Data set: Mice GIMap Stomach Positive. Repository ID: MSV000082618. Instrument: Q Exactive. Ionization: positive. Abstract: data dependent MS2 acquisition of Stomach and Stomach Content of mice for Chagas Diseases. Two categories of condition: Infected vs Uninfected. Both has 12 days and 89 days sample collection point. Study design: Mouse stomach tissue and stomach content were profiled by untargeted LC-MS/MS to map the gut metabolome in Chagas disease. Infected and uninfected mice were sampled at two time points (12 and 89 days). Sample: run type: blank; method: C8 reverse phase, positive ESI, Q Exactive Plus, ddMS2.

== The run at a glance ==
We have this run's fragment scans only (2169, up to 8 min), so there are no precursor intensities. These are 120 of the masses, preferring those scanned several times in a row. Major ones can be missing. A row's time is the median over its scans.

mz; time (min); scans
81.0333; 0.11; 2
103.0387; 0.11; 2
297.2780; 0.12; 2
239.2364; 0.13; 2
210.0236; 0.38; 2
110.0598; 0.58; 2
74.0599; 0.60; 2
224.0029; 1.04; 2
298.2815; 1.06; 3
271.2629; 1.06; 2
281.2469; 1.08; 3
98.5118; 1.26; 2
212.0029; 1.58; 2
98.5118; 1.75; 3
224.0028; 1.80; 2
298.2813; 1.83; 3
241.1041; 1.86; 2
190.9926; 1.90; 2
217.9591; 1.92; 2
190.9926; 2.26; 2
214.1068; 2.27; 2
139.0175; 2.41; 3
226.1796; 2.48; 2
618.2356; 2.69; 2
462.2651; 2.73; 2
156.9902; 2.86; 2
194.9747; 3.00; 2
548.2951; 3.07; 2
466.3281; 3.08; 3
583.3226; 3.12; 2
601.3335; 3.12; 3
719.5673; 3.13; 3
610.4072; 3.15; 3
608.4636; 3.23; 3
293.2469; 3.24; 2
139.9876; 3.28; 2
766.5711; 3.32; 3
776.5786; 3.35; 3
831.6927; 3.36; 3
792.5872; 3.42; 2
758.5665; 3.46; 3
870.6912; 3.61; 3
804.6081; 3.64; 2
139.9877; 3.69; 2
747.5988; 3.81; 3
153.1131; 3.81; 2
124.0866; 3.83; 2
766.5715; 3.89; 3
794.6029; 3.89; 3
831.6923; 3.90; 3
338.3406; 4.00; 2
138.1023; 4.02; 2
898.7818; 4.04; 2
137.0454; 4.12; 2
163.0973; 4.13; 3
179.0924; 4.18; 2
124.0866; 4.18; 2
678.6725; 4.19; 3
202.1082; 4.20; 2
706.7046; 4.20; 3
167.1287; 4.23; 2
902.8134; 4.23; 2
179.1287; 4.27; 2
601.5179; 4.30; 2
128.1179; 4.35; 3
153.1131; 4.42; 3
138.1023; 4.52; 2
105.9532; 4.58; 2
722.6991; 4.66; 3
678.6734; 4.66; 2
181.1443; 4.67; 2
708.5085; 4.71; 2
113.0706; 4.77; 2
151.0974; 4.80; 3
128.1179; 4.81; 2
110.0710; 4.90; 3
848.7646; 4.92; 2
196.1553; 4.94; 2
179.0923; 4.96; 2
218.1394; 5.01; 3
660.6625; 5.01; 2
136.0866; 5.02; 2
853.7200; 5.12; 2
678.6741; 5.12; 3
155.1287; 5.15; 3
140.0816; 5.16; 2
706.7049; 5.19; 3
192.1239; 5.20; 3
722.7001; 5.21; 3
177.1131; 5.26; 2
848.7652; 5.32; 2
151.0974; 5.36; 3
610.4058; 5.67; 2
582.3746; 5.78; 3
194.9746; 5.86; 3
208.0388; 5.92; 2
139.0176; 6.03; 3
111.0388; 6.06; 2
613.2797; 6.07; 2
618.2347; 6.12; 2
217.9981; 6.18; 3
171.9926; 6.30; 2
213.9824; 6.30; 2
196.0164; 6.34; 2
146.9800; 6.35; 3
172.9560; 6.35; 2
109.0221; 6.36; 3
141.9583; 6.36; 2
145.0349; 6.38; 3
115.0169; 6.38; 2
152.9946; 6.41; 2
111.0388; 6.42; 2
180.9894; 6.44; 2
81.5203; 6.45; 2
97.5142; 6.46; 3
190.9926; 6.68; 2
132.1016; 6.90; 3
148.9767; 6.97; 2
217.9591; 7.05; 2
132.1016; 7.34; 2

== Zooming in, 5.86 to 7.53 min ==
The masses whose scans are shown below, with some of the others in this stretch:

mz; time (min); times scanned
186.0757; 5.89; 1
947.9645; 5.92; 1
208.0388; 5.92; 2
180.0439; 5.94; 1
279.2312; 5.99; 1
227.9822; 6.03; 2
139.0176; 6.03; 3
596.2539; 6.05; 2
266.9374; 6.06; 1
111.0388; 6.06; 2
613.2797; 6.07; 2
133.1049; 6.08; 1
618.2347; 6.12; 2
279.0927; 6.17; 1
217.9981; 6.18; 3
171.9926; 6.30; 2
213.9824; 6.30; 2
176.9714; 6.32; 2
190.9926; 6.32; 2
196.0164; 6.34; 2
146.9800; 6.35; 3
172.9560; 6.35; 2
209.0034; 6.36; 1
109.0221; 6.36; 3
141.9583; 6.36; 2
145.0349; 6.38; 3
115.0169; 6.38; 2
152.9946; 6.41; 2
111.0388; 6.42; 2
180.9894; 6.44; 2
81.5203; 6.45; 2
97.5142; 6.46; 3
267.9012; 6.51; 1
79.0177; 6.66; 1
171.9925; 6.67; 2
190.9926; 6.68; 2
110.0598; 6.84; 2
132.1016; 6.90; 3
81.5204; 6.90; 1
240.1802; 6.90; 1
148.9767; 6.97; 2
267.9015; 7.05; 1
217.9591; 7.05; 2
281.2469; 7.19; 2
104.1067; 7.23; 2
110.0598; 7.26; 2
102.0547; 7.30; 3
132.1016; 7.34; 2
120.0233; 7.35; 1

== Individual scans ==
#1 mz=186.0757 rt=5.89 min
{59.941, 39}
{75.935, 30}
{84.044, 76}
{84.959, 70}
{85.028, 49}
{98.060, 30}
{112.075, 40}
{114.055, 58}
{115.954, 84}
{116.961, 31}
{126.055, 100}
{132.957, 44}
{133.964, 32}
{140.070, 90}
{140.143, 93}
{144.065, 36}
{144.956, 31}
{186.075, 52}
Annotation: Ion formula C8H12NO4+; adduct and structure open.

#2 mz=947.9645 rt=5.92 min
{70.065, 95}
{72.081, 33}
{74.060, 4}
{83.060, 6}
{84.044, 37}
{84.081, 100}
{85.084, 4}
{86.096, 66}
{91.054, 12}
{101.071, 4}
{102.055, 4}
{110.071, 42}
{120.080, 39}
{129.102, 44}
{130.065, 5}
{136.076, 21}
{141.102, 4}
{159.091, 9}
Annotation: By mass alone: 159.091 C10H11N2+, 136.076 C8H10NO+, 130.065 C9H8N+, 129.102 C6H13N2O+, 120.080 C8H10N+, 110.071 C5H8N3+, 91.054 C7H7+, 86.096 C5H12N+, 84.081 C5H10N+, 84.044 C4H6NO+, 83.060 C4H7N2+, 72.081 C4H10N+, 70.065 C4H8N+. Commonly read as 136.076 (tyrosine immonium), 120.080 (phenylalanine immonium), 110.071 (histidine immonium), though other structures fit.

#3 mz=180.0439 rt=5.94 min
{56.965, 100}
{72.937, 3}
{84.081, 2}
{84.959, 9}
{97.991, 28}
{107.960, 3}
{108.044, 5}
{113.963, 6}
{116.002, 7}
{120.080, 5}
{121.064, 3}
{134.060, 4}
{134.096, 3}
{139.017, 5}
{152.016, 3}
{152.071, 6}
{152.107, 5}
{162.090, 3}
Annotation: Probably not a sample metabolite as such: calcium adduct ion, CaC6H10N3O+.

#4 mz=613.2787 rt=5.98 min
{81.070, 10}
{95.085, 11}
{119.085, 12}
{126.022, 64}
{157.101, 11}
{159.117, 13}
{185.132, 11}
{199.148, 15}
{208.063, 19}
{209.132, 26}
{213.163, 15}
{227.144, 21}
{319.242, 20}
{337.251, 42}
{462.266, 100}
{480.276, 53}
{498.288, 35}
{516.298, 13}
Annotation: Ion formula C26H49N2O10S2+; adduct and structure open. Likely class: Steroids and steroid derivatives.
Fragment ions: 81.070 = C6H9+ | 95.085 = C7H11+ | 119.085 = C9H11+ | 126.022 = C2H8NO3S+ | 157.101 = C12H13+ | 159.117 = C12H15+ | 185.132 = C14H17+ | 199.148 = C15H19+ | 208.063 = C7H14NO4S+ | 213.163 = C16H21+ | 227.144 = C16H19O+ | 516.298 = C26H46NO7S+ (H3NO3S lost)

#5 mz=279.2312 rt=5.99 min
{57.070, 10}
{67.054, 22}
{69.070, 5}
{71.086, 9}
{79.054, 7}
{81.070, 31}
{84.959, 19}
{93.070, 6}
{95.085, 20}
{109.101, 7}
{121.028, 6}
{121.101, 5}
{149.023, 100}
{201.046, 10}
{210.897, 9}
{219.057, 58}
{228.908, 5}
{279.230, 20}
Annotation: Ion formula C18H31O2+; adduct and structure open.

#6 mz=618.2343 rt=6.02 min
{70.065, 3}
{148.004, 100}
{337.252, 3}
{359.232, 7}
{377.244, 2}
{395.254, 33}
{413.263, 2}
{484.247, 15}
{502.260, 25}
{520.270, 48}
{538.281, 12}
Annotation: Tentatively 3-Sulfocholyltaurine, CC(CCC(=O)NCCS(=O)(=O)O)C1CCC2C3C(O)CC4CC(OS(=O)(=O)O)CCC4(C)C3CC(O)C12C or a related isomer (C26H45NO10S2, [M+Na]+). Likely class: Steroids and steroid derivatives.
Chance of each structure for C26H45NO10S2 [M+Na]+: 3-Sulfocholyltaurine, CC(CCC(=O)NCCS(=O)(=O)O)C1CCC2C3C(O)CC4CC(OS(=O)(=O)O)CCC4(C)C3CC(O)C12C, p=14% | CC(CCC(=O)NCCS(=O)(=O)O)C1CCC2C3C(OS(=O)(=O)O)CC4CC(O)CCC4(C)C3CC(O)C12C, p=9% | CC(CCC(=O)NCCS(=O)(=O)O)C1CCC2C3C(OS(=O)(=O)O)C(O)C4CC(O)CCC4(C)C3CCC12C, p=7% | not listed, p=70%
Fragment ions: 502.260 = C22H41NNaO10+ (C4H4S2 lost) | 520.270 = C26H43NNaO6S+ (H2O4S lost) | 538.281 = C26H45NNaO7S+ (SO3 lost)

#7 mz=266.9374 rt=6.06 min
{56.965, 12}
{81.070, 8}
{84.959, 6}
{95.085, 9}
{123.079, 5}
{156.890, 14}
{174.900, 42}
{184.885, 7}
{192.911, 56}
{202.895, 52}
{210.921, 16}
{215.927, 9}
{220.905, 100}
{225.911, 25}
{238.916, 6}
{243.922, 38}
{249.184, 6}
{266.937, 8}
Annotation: Likely inorganic or metal-containing ion.

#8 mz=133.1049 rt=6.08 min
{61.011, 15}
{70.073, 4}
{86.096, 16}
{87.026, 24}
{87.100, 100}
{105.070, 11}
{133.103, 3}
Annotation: Ion formula C6H14NO2+; adduct and structure open. The selected precursor is its M+1 isotope peak.

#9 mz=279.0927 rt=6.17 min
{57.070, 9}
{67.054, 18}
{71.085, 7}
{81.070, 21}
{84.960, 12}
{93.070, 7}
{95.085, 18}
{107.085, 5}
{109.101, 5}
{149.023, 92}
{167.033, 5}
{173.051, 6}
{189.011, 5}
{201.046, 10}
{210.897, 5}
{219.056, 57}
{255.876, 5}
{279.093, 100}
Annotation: Ion formula probably C18H16OP+.

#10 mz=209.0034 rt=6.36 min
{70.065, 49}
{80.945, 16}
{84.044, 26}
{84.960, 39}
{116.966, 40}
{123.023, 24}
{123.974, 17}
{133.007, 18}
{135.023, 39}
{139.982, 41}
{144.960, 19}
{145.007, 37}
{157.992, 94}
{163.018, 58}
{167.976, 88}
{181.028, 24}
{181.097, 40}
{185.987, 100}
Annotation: Unknown.

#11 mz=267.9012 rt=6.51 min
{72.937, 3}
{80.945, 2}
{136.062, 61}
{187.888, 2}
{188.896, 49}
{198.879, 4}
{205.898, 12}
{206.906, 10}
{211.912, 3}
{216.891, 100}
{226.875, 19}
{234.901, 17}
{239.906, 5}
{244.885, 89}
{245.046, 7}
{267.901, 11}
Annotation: Likely inorganic or metal-containing ion.

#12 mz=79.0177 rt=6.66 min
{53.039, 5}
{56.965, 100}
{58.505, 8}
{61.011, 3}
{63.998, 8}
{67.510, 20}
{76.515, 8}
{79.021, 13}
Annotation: Ion formula C5H3O+; adduct and structure open. Another ion of the same compound would help confirm this. Much of the strong signal is not assigned to this ion.

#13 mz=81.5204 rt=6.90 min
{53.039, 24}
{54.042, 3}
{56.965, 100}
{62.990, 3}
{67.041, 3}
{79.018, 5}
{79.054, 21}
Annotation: Unknown.

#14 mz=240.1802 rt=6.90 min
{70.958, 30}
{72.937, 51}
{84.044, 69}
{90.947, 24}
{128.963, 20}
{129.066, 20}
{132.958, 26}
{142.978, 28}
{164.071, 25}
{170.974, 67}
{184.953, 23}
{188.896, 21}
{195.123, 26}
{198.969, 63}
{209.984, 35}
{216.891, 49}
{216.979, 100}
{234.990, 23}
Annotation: Losses from the precursor: C2H7N to 195.123.

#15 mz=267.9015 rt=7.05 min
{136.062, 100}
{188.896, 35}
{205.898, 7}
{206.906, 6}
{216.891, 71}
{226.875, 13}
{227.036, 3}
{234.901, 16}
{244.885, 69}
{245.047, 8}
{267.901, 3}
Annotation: Likely inorganic or metal-containing ion.

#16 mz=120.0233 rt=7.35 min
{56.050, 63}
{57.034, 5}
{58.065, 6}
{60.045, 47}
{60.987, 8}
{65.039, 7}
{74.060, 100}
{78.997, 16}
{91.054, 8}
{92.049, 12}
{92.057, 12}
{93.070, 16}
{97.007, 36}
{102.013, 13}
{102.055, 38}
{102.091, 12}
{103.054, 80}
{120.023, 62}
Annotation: Losses from the precursor: H2O to 102.013. By mass alone: 60.045 C2H6NO+, 57.034 C3H5O+, 56.050 C3H6N+.

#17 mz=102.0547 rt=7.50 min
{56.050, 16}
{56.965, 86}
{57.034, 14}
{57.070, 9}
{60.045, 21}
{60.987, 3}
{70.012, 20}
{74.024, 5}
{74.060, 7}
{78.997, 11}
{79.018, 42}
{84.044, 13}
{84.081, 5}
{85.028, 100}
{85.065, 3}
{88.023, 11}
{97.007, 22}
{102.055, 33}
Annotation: Ion formula probably C4H8NO2+.

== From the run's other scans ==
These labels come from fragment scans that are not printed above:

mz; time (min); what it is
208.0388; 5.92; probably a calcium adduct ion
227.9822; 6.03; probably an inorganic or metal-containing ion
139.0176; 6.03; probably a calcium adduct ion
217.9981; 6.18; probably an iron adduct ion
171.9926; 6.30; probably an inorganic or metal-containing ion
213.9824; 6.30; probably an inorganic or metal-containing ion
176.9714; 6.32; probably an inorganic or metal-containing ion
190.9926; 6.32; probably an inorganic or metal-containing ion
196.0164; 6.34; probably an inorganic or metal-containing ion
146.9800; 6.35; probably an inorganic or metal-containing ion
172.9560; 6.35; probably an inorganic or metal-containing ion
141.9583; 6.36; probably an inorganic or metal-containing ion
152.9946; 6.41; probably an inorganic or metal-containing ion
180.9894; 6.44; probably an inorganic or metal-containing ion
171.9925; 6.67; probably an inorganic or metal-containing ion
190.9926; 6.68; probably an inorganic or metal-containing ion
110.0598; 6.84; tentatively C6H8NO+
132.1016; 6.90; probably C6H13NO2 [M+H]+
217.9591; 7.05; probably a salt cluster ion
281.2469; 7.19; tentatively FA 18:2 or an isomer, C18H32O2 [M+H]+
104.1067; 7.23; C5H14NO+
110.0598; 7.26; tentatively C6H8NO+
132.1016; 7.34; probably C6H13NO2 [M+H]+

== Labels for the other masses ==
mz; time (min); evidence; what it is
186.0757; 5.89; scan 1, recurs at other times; probably C8H12NO4+ (perhaps background, or a peak's tail)
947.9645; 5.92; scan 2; no label
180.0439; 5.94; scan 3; probably a calcium adduct ion
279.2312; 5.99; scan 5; probably C18H31O2+
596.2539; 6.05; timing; probably [M+H]+ of the molecule that gives 618.2347 (tentatively 3-Sulfocholyltaurine or an isomer)
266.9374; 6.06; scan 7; probably an inorganic or metal-containing ion
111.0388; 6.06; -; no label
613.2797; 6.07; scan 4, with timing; probably [M+NH4]+ of the molecule that gives 618.2347 (tentatively 3-Sulfocholyltaurine or an isomer)
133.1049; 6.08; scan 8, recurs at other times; perhaps an isotope peak of C6H14NO2+ (perhaps background, or a peak's tail)
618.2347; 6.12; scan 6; tentatively 3-Sulfocholyltaurine or an isomer, C26H45NO10S2 [M+Na]+
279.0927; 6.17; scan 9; tentatively C18H16OP+
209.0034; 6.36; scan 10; no label
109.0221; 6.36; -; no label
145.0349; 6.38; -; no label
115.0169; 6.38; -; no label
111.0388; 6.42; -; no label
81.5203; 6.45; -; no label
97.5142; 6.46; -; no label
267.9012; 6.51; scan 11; probably an inorganic or metal-containing ion
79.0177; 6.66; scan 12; probably C5H3O+ (the spectrum may be mixed)
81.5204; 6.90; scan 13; no label
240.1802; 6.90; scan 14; no label
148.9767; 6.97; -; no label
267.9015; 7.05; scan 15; probably an inorganic or metal-containing ion
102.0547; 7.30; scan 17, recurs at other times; tentatively C4H8NO2+ (perhaps background, or a peak's tail)
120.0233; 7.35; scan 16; no label

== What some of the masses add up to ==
- At 6.12 min, 3 masses probably come from one molecule, tentatively 3-Sulfocholyltaurine or an isomer (C26H45NO10S2): 618.2347 [M+Na]+, 596.2539 [M+H]+ and 613.2797 [M+NH4]+.